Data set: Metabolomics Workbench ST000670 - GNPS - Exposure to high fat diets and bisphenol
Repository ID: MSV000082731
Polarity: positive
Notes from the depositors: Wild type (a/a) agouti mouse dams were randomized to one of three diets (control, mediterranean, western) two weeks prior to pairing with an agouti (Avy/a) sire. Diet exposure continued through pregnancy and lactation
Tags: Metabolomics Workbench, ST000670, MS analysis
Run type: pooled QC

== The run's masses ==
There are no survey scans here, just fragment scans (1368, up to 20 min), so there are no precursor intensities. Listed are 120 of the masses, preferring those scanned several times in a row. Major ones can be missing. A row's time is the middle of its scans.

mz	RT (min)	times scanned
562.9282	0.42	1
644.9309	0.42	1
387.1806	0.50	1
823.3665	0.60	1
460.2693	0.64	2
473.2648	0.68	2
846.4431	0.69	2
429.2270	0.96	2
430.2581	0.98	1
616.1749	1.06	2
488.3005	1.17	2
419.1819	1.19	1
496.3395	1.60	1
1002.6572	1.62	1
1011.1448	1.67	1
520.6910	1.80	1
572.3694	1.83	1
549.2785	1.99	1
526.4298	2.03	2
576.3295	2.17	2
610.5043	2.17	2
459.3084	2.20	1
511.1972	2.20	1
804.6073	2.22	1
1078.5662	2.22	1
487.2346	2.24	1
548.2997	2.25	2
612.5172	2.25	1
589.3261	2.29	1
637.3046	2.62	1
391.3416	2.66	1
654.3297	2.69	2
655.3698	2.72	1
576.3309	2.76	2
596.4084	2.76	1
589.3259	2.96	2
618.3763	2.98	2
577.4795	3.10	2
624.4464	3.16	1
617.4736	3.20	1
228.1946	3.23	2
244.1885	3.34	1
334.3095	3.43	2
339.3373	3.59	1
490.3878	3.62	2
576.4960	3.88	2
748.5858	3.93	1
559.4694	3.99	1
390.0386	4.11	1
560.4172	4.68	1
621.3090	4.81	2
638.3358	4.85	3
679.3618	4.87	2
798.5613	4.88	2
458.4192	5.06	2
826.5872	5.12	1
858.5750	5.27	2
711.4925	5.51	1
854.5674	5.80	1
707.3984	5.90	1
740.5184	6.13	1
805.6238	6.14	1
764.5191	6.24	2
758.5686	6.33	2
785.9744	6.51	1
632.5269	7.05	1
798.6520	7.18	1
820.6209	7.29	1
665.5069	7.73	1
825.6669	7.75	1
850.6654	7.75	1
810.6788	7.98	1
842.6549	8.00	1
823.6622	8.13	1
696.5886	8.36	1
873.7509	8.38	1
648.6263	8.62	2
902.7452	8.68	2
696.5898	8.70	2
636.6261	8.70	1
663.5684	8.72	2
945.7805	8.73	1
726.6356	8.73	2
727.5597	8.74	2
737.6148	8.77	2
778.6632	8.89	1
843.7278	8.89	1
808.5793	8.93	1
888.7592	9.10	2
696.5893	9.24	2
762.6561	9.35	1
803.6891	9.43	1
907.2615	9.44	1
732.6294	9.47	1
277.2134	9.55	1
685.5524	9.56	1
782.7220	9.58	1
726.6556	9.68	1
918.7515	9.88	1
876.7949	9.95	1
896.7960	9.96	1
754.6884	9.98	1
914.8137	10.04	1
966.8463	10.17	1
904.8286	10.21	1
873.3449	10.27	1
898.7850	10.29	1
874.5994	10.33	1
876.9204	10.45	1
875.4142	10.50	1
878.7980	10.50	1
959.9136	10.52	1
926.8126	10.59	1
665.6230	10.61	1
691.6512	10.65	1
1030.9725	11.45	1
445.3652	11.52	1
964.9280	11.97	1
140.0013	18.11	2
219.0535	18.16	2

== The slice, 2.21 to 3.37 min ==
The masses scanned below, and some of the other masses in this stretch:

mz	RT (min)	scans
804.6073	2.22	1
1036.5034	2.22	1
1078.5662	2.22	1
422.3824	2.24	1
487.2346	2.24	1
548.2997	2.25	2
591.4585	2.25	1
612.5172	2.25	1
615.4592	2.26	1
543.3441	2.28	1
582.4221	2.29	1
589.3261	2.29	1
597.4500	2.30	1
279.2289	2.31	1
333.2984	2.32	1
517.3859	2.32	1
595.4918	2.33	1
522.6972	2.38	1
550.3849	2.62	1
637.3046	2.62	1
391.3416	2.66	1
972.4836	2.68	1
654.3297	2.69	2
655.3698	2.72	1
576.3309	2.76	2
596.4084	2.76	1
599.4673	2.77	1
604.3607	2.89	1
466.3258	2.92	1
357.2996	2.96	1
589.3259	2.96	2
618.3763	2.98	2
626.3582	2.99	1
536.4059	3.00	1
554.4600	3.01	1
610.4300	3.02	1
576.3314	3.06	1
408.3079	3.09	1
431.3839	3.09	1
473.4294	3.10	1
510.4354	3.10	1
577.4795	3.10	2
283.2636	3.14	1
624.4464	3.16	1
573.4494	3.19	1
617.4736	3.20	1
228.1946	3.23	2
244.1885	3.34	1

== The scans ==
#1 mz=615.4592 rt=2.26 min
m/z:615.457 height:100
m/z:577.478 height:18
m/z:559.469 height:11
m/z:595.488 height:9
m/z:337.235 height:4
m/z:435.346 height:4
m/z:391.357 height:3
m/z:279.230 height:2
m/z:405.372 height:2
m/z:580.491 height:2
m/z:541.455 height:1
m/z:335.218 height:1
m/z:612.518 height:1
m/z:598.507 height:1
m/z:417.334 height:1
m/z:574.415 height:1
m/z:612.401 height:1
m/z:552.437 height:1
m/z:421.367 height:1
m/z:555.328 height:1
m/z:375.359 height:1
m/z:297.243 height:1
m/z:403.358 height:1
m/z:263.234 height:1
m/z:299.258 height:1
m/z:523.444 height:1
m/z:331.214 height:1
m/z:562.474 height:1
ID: Ion formula probably C36H64NaO6+.

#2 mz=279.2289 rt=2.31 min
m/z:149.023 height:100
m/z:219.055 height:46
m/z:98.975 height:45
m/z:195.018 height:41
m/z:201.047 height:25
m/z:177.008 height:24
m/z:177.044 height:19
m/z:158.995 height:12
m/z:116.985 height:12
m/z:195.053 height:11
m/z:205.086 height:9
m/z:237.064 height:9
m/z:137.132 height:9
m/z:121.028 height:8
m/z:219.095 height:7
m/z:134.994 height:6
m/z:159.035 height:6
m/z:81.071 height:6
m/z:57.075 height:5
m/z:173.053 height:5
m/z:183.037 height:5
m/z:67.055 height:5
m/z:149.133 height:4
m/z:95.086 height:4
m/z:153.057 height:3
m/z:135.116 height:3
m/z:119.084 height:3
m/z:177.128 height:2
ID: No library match. No confident formula.

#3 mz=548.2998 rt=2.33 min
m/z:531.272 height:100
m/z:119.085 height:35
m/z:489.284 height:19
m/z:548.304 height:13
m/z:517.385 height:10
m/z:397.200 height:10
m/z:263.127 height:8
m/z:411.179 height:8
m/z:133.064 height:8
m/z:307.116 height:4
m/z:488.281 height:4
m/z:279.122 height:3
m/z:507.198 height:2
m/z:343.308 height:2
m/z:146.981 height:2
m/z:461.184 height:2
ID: Ion C33H42NO6+, likely [M+NH4]+ of C33H38O6; structure open.
Peak formulas, by exact mass: m/z 548.304 C33H42NO6+ (precursor); m/z 531.272 C33H39O6+; m/z 411.179 C24H27O6+; m/z 397.200 C24H29O5+; m/z 263.127 C15H19O4+; m/z 133.064 C9H9O+; m/z 119.085 C9H11+

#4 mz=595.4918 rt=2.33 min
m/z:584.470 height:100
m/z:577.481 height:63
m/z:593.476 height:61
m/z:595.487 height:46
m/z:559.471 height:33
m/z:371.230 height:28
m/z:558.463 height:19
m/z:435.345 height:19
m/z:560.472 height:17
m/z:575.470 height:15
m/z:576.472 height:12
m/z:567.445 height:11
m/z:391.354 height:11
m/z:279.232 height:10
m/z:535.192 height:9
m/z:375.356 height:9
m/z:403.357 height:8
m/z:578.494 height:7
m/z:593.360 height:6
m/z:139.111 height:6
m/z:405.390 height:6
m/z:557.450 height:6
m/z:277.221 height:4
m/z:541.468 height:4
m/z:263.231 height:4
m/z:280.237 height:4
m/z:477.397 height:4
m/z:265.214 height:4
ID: Ion formula probably C36H67O6+.

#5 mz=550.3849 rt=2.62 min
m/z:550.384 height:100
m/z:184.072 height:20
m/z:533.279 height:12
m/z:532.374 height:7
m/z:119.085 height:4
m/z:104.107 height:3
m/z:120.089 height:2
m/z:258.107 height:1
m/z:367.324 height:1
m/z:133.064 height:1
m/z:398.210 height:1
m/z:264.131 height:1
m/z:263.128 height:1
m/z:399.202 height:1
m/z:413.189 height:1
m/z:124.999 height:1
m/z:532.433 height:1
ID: Level 3: LPC 20:1 | C28H56NO7P | [M+H]+.
Peak formulas, by exact mass: m/z 550.384 C28H57NO7P+ (precursor); m/z 532.374 C28H55NO6P+; m/z 263.128 C15H19O4+; m/z 184.072 C5H15NO4P+; m/z 133.064 C9H9O+; m/z 119.085 C9H11+; m/z 104.107 C5H14NO+

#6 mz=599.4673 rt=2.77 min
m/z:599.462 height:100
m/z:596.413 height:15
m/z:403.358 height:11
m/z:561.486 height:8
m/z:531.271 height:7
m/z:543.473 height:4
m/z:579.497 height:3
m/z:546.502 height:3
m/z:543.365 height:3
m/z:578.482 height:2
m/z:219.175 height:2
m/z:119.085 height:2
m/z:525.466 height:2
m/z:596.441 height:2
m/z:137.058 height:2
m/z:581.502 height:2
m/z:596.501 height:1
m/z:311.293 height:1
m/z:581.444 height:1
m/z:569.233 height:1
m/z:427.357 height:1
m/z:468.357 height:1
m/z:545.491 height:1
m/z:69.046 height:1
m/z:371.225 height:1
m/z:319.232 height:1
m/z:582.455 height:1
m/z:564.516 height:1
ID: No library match. No confident formula. Neutral losses: C2H2O3 to 525.466. Small ions: 69.046 C3H5N2+.

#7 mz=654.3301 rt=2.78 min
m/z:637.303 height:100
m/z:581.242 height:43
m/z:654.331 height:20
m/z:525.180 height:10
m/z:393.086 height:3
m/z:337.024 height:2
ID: [M+NH4]+ of C33H50O8P2; best candidate, uncertain: CC(C)(C)c1ccc(OP2(=O)OCC3(CO2)COP(=O)(Oc2ccc(C(C)(C)C)cc2C(C)(C)C)OC3)c(C(C)(C)C)c1.
Peak formulas, by exact mass: m/z 654.331 C33H54NO8P2+ (precursor); m/z 637.303 C33H51O8P2+; m/z 581.242 C29H43O8P2+; m/z 525.180 C25H35O8P2+
Possible structures for C33H50O8P2 [M+NH4]+ (probability): CC(C)(C)c1ccc(OP2(=O)OCC3(CO2)COP(=O)(Oc2ccc(C(C)(C)C)cc2C(C)(C)C)OC3)c(C(C)(C)C)c1 63%; other 37%

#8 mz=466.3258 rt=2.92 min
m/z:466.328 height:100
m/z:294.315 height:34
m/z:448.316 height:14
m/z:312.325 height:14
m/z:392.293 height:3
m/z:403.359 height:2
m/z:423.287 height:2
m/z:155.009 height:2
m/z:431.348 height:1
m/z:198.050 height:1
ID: The ion is C23H49NO6P+.
Peak formulas, by exact mass: m/z 466.328 C23H49NO6P+ (precursor); m/z 448.316 C23H47NO5P+; m/z 423.287 C21H44O6P+; m/z 392.293 C20H43NO4P+; m/z 312.325 C20H42NO+; m/z 294.315 C20H40N+

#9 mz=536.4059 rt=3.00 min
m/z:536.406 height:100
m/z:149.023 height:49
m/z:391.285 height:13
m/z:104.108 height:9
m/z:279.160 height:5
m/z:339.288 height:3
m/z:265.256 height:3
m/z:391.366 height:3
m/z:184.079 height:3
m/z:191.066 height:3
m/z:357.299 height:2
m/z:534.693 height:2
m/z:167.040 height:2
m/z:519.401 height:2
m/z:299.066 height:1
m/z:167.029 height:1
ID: Ion formula probably C28H59NO6P+.
Peak formulas, by exact mass: m/z 536.406 C28H59NO6P+ (precursor); m/z 339.288 C21H39O3+; m/z 149.023 C8H5O3+; m/z 104.108 C5H14NO+

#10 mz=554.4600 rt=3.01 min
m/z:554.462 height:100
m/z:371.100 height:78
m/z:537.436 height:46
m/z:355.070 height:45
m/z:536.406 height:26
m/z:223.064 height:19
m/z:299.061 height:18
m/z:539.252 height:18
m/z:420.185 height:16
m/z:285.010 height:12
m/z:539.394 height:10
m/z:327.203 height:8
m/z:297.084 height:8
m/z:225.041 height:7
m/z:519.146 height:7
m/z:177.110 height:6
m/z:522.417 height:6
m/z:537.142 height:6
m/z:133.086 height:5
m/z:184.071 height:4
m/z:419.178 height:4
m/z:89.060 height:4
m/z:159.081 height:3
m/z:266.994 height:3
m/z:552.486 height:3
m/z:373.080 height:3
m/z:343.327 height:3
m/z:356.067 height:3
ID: Likely siloxane background ion.

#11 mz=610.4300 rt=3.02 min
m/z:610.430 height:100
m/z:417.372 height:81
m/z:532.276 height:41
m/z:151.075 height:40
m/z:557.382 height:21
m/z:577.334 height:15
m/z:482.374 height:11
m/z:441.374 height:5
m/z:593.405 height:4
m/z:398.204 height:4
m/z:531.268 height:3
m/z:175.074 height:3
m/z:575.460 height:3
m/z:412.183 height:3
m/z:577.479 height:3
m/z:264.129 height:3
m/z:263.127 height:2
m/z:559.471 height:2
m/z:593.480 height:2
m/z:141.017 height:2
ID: Ion C34H60NO8+, likely [M+NH4]+ of C34H56O8; structure open.
Peak formulas, by exact mass: m/z 610.430 C34H60NO8+ (precursor); m/z 593.405 C34H57O8+; m/z 557.382 C34H53O6+; m/z 482.374 C32H50O3+•; m/z 441.374 C30H49O2+; m/z 417.372 C28H49O2+; m/z 151.075 C9H11O2+
Possible structures for C34H56O8 [M+NH4]+ (probability): Cc1c(OC2OC(C(=O)O)C(O)C(O)C2O)cc2c(c1C)OC(C)(CCCC(C)CCCC(C)CCCC(C)C)CC2 (in silico) 19%; other 81%

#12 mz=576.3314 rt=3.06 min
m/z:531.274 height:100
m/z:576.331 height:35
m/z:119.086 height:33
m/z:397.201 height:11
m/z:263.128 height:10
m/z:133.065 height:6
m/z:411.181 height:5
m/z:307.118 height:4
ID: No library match. Tentative formulas, best first: C35H46NO6+ 0.19. Neutral losses: C2H7N to 531.274. Small ions: 119.086 C9H11+.

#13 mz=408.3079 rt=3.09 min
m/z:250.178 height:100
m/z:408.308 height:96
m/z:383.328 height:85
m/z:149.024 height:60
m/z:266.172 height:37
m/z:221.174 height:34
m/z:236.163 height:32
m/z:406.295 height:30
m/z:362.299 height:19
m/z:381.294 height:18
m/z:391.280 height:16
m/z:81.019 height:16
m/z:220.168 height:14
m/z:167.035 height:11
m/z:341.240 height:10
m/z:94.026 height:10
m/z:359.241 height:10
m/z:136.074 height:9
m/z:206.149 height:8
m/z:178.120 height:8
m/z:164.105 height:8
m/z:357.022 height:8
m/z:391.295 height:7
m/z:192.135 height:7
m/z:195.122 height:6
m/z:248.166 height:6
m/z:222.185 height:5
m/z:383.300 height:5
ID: Ion formula probably C22H43NNaO4+.
Peak formulas, by exact mass: m/z 408.308 C22H43NNaO4+ (precursor); m/z 391.280 C22H40NaO4+; m/z 266.172 C13H25NNaO3+; m/z 250.178 C13H25NNaO2+; m/z 236.163 C12H23NNaO2+; m/z 222.185 C14H24NO+; m/z 221.174 C11H25O4+; m/z 220.168 C12H23NNaO+; m/z 178.120 C9H17NNaO+; m/z 164.105 C8H15NNaO+; m/z 136.074 C6H11NNaO+; m/z 94.026 C3H5NNaO+

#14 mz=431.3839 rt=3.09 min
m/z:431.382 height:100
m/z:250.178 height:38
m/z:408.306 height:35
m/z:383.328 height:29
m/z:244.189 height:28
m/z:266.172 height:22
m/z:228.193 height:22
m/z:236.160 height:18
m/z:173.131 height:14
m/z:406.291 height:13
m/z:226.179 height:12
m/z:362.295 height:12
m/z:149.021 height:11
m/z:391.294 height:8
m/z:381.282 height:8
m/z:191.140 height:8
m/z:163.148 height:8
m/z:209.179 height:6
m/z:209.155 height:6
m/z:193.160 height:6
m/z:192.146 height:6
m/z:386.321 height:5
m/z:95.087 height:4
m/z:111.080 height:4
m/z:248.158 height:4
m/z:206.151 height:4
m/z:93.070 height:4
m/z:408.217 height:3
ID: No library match. No confident formula. Small ions: 163.148 C12H19+, 93.070 C7H9+.

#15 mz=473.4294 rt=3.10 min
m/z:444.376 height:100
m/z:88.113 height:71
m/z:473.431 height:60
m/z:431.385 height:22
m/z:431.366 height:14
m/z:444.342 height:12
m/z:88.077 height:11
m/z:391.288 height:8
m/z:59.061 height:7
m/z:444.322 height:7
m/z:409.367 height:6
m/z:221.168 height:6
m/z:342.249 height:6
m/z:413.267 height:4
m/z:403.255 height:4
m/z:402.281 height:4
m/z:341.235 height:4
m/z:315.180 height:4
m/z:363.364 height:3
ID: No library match. No confident formula. Neutral losses: C3H6 to 431.385. Small ions: 88.113 C5H14N+, 88.077 C4H10NO+, 59.061 C2H7N2+.

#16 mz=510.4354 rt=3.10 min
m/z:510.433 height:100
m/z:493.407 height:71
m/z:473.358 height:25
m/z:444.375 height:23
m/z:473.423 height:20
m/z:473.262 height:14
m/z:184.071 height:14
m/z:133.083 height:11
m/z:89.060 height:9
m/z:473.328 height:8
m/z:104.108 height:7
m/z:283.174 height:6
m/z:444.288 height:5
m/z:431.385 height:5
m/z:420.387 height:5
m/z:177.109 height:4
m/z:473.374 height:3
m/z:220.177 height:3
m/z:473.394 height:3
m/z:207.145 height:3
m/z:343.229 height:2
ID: The ion is C27H60NO7+. This scan alone may not settle the call.

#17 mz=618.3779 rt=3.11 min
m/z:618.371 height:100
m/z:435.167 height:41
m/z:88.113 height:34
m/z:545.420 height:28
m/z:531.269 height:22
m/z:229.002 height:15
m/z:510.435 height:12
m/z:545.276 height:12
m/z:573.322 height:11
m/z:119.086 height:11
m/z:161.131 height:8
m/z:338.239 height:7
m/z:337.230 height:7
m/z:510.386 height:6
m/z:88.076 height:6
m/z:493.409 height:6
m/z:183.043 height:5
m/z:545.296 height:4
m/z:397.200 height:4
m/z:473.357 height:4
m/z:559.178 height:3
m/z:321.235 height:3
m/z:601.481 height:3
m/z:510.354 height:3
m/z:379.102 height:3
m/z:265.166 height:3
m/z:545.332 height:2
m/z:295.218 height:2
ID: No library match. No confident formula. Neutral losses: C2H7N to 573.322. Small ions: 119.086 C9H11+, 88.113 C5H14N+, 88.076 C4H10NO+.

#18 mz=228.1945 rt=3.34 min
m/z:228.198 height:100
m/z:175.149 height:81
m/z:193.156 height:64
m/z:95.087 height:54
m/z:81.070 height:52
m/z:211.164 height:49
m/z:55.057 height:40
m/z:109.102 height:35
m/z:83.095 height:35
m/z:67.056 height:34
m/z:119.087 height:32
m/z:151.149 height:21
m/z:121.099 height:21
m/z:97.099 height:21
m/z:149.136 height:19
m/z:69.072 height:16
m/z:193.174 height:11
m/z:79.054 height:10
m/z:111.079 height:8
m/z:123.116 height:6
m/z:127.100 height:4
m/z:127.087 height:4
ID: The ion is C13H26NO2+. This scan alone may not settle the call.

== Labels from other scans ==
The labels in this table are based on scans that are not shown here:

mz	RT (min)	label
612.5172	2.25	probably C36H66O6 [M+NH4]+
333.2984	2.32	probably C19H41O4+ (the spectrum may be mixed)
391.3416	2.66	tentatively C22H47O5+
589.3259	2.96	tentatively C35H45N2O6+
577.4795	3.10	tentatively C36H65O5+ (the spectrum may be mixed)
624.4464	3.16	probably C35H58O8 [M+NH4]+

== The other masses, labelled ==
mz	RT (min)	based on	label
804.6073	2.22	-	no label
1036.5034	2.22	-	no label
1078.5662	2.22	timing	probably [2M+NH4]+ of the molecule that gives 548.2997 (C33H38O6)
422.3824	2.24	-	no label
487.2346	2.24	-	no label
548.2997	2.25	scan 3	probably C33H38O6 [M+NH4]+
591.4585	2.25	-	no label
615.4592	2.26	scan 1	tentatively C36H64NaO6+
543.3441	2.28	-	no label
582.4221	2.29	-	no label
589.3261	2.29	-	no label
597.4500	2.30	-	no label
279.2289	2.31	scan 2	no label
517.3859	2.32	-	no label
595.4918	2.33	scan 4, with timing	probably [M+H]+ of the molecule that gives 612.5172 (C36H66O6)
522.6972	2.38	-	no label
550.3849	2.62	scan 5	LPC 20:1, C28H56NO7P [M+H]+
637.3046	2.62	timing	probably [M+H]+ of the molecule that gives 654.3297 (C33H50O8P2), usually a lab contaminant
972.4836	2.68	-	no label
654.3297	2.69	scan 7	tentatively CC(C)(C)c1ccc(OP2(=O)OCC3(CO2)COP(=O)(Oc2ccc(C(C)(C)C)cc2C(C)(C)C)OC3)c(C(C)(C)C)c1, C33H50O8P2 [M+NH4]+, usually a lab contaminant
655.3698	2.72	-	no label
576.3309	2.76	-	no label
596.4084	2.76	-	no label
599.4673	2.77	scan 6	no label
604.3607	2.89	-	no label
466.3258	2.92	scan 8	C23H49NO6P+
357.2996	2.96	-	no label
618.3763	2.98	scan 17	no label
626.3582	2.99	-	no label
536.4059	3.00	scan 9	tentatively C28H59NO6P+
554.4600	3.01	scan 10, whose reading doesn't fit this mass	no label
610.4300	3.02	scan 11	probably C34H56O8 [M+NH4]+
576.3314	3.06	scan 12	no label
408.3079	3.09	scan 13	tentatively C22H43NNaO4+
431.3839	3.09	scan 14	no label
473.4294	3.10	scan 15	no label
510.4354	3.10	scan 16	probably C27H60NO7+
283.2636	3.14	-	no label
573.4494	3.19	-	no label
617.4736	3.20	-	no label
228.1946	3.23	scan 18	probably C13H26NO2+
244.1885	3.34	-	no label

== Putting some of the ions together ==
- At 2.25 min, 2 masses probably come from one molecule, C33H38O6: 548.2997 [M+NH4]+ and 1078.5662 [2M+NH4]+.
- At 2.25 min, 2 masses probably come from one molecule, C36H66O6: 612.5172 [M+NH4]+ and 595.4918 [M+H]+.
- At 2.69 min, 2 masses probably come from one molecule, tentatively CC(C)(C)c1ccc(OP2(=O)OCC3(CO2)COP(=O)(Oc2ccc(C(C)(C)C)cc2C(C)(C)C)OC3)c(C(C)(C)C)c1 (C33H50O8P2), usually a lab contaminant: 654.3297 [M+NH4]+ and 637.3046 [M+H]+.